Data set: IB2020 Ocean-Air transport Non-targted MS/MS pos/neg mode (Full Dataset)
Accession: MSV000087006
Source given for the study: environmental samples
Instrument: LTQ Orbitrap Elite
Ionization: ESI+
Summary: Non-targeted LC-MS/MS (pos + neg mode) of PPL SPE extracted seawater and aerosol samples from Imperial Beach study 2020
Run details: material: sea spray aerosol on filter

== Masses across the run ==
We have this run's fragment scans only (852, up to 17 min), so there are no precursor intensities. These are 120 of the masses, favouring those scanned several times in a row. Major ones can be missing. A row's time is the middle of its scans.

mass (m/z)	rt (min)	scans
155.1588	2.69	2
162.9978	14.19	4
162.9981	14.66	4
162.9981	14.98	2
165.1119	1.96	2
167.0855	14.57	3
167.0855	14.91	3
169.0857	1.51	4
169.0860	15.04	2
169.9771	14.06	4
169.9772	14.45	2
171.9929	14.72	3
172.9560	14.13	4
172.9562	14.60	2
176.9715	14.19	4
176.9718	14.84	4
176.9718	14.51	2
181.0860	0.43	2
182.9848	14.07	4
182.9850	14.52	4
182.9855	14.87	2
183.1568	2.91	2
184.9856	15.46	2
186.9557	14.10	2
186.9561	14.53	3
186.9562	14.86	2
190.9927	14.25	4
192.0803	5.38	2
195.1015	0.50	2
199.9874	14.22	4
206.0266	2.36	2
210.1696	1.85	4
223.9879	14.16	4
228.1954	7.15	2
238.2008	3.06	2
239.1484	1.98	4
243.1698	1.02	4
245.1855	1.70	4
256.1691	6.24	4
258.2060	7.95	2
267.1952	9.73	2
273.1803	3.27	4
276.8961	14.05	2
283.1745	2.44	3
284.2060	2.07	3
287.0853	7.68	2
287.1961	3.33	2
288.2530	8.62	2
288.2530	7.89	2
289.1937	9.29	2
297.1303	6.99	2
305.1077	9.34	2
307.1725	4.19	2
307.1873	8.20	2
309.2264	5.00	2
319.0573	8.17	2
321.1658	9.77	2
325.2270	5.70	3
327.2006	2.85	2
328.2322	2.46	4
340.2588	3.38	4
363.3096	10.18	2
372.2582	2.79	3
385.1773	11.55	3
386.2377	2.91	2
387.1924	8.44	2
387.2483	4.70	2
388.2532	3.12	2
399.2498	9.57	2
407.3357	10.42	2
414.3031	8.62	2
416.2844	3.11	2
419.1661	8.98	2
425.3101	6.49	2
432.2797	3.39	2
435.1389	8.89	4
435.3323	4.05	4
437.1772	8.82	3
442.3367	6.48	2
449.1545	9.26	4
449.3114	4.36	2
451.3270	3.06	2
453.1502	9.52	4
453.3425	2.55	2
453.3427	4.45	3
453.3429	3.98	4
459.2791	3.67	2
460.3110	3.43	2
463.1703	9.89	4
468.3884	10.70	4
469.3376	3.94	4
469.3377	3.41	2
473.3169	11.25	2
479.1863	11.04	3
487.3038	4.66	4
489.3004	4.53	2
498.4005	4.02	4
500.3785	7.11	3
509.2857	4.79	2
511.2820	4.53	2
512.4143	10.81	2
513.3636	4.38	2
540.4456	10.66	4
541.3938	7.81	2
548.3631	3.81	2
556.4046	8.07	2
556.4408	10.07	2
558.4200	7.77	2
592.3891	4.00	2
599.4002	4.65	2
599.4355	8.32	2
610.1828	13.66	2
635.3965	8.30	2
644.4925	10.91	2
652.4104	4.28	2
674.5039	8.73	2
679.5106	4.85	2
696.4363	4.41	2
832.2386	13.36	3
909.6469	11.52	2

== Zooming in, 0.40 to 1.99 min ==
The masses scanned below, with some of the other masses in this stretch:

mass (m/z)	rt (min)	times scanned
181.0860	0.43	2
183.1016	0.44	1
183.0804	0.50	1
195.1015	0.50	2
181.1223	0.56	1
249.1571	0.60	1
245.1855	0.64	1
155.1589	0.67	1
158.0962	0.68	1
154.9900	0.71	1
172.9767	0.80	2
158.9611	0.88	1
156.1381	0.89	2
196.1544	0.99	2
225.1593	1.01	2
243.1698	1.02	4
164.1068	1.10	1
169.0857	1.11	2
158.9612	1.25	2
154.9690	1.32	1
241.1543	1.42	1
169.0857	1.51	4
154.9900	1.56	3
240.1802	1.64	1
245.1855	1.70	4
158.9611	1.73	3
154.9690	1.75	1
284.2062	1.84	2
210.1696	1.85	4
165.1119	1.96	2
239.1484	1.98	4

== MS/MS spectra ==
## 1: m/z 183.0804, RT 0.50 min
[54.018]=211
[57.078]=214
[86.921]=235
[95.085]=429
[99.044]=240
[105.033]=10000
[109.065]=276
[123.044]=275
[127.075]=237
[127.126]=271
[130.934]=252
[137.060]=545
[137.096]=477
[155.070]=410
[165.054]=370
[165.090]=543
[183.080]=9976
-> Likely Benzophenone, O=C(c1ccccc1)c1ccccc1 (C13H10O, [M+H]+). (p = 0.84). Class: Benzene and substituted derivatives.
Candidates for C13H10O [M+H]+, with the chance of each:
Benzophenone, O=C(c1ccccc1)c1ccccc1 (84%)
not listed (16%)
Fragment ions:
183.080: C13H11O+ precursor
105.033: C7H5O+ benzoyl

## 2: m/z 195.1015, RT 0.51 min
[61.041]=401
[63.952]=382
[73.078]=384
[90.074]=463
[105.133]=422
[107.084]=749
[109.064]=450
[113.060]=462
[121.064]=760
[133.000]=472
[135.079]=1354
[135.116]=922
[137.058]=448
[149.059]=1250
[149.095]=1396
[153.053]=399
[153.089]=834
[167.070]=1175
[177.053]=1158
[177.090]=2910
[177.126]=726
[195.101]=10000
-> C11H15O3+; most likely C11H14O3 as [M+H]+. No structure assigned. (p = 0.79).
Fragment ions:
195.101: C11H15O3+ precursor
177.090: C11H13O2+ (loss of H2O)
167.070: C9H11O3+ (loss of C2H4)
153.053: C8H9O3+ (loss of C3H6)
149.095: C10H13O+ (loss of CH2O2)
149.059: C9H9O2+ (loss of C2H6O)
137.058: C8H9O2+ (loss of C3H6O)
135.079: C9H11O+ (loss of C2H4O2)
121.064: C8H9O+ (loss of C3H6O2)
109.064: C7H9O+ (loss of C4H6O2)
107.084: C8H11+ (loss of C3H4O3)

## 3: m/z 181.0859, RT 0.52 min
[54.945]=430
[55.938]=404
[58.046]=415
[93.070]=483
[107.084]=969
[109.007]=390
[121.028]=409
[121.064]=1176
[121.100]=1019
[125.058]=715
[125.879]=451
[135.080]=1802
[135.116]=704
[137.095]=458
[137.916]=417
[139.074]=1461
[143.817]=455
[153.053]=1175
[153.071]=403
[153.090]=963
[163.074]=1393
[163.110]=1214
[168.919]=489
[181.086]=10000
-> C10H13O3+; most likely C10H12O3 as [M+H]+. No structure assigned. A better scan would help confirm this. (p = 0.78).
Candidates for C10H12O3 [M+H]+, with the chance of each:
Anisyl acetate, COc1ccc(COC(C)=O)cc1 (15%)
not listed (85%)
Fragment ions:
181.086: C10H13O3+ precursor
163.074: C10H11O2+ (loss of H2O)
153.090: C9H13O2+ (loss of CO)
153.053: C8H9O3+ (loss of C2H4)
139.074: C8H11O2+ (loss of C2H2O)
137.095: C9H13O+ (loss of CO2)
135.080: C9H11O+ (loss of CH2O2)
121.064: C8H9O+ (loss of C2H4O2)
121.028: C7H5O2+ (loss of C3H8O)
107.084: C8H11+ (loss of C2H2O3)
93.070: C7H9+ (loss of C3H4O3)

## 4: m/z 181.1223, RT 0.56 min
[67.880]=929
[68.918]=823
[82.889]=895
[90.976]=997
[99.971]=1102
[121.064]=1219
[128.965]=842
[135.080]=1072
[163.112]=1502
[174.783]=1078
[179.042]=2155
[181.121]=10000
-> Tentative composition C11H17O2+. A better scan would help confirm this.

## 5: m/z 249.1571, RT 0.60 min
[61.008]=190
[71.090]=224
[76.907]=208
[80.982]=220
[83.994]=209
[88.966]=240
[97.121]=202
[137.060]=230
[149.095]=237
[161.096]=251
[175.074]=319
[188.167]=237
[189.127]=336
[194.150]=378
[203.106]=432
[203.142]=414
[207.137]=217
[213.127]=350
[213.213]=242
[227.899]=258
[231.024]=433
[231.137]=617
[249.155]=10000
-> Composition C12H22N2NaO2+; not identified further. Another ion of the same compound would help confirm this.

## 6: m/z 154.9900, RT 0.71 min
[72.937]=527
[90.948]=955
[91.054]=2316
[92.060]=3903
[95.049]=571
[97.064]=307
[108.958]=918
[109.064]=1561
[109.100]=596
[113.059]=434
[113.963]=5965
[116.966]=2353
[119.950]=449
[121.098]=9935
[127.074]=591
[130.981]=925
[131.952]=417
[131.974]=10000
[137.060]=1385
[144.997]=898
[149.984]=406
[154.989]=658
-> Reads as iron adduct ion (FeC4H7N2O+). (p = 0.95)

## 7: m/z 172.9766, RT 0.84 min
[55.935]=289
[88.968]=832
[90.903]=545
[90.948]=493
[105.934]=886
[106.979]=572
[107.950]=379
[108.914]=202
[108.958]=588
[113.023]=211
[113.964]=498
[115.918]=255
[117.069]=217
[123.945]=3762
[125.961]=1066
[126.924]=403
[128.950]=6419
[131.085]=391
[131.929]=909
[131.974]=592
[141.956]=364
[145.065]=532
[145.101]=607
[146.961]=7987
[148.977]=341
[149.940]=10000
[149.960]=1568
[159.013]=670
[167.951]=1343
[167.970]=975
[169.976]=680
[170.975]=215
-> Reads as inorganic or metal-containing ion. (p = 0.80)

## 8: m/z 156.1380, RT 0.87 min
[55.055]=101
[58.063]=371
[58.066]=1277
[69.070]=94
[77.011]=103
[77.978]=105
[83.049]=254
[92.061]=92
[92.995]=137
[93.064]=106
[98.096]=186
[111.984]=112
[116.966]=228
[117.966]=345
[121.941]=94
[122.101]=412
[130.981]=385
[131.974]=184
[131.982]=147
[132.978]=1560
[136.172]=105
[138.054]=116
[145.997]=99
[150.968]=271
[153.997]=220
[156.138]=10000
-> Tentative composition C9H18NO+.

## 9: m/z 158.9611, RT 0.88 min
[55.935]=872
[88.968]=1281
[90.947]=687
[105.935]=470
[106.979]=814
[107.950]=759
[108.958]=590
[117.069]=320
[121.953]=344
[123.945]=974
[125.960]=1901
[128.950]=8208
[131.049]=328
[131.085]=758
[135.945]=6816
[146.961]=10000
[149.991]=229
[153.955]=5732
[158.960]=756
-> Reads as inorganic or metal-containing ion. (p = 0.80)

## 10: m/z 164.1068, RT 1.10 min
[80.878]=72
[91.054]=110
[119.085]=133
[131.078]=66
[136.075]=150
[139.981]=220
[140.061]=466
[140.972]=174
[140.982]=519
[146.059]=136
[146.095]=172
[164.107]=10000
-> C10H14NO+; most likely C10H13NO as [M+H]+. No structure assigned.

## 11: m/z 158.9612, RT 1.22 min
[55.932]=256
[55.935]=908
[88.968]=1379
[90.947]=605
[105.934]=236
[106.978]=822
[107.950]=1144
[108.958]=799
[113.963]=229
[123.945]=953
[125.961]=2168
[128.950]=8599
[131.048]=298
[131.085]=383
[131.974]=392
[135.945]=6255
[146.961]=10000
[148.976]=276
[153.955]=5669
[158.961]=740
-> Reads as inorganic or metal-containing ion. (p = 0.80)

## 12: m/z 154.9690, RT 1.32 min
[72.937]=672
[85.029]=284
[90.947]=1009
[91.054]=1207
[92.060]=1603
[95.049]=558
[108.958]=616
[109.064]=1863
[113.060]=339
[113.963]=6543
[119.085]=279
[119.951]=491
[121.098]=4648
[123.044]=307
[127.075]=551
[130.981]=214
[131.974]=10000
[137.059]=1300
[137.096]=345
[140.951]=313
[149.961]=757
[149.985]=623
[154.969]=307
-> Reads as inorganic or metal-containing ion. (p = 0.80)

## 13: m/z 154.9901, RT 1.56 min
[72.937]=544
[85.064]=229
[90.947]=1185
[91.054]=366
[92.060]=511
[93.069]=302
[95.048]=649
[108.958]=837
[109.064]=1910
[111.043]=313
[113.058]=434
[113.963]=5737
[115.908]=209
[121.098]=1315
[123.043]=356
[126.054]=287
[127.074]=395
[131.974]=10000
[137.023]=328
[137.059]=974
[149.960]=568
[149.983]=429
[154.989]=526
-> Reads as iron adduct ion (FeC4H7N2O+). (p = 0.95)

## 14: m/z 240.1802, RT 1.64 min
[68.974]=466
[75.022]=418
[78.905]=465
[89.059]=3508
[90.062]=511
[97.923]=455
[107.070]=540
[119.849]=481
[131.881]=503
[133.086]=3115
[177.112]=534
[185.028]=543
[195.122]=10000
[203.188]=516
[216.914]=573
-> Likely 3,6,9,12-Tetraoxatetradecan-1-ol, CCOCCOCCOCCOCCO (C10H22O5, [M+NH4]+). (p = 0.71). Class: Organooxygen compounds.
Candidates for C10H22O5 [M+NH4]+, with the chance of each:
3,6,9,12-Tetraoxatetradecan-1-ol, CCOCCOCCOCCOCCO (71%)
not listed (29%)
Fragment ions:
195.122: C8H19O5+ (loss of C2H7N)
177.112: C8H17O4+
107.070: C4H11O3+ (loss of C6H15NO2)
89.059: C4H9O2+

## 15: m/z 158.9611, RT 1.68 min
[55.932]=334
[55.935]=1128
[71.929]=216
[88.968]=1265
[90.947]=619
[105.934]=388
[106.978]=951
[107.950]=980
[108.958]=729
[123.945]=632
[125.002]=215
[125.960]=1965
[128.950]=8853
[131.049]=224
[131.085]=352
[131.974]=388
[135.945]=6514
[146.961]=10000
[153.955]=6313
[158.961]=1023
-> Reads as inorganic or metal-containing ion. (p = 0.80)

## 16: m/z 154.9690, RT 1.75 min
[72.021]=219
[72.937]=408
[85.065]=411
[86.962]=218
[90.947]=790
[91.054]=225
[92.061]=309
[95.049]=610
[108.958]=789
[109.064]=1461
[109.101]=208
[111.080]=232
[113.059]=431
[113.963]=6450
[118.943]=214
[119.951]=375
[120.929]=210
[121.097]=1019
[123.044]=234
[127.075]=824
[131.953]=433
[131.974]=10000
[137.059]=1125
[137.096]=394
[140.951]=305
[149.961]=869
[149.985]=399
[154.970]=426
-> Reads as inorganic or metal-containing ion. (p = 0.80)

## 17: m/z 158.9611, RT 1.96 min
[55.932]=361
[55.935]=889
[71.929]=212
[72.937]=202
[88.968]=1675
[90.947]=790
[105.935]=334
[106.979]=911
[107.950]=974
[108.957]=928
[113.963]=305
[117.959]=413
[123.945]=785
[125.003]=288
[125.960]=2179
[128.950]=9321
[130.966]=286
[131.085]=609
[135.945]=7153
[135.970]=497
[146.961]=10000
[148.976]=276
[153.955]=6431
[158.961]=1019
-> Reads as inorganic or metal-containing ion. (p = 0.80)

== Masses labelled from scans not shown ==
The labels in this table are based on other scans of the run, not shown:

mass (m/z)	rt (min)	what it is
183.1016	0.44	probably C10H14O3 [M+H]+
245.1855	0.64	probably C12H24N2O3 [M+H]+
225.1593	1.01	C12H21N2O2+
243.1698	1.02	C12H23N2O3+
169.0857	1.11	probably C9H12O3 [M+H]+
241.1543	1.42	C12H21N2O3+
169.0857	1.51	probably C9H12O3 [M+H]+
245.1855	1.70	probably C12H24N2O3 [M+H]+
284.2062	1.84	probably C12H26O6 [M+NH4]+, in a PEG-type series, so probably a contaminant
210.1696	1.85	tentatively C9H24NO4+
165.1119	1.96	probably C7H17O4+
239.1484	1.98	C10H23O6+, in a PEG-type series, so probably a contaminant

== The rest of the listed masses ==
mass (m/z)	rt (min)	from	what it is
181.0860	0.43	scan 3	probably C10H12O3 [M+H]+
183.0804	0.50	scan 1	likely Benzophenone, C13H10O [M+H]+, usually a lab contaminant
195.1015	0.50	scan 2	probably C11H14O3 [M+H]+
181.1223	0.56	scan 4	tentatively C11H17O2+
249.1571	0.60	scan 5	probably C12H22N2NaO2+
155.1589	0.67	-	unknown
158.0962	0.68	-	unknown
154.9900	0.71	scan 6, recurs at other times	probably an iron adduct ion (perhaps background, or a peak's tail)
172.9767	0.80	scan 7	probably an inorganic or metal-containing ion
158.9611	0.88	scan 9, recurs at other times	probably an inorganic or metal-containing ion (perhaps background, or a peak's tail)
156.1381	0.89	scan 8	tentatively C9H18NO+
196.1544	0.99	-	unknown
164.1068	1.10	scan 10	probably C10H13NO [M+H]+
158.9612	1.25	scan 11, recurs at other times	probably an inorganic or metal-containing ion (perhaps background, or a peak's tail)
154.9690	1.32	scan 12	probably an inorganic or metal-containing ion
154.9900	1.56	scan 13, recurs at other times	probably an iron adduct ion (perhaps background, or a peak's tail)
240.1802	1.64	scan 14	likely 3,6,9,12-Tetraoxatetradecan-1-ol, C10H22O5 [M+NH4]+, usually a lab contaminant
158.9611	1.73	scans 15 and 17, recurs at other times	probably an inorganic or metal-containing ion (perhaps background, or a peak's tail)
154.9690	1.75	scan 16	probably an inorganic or metal-containing ion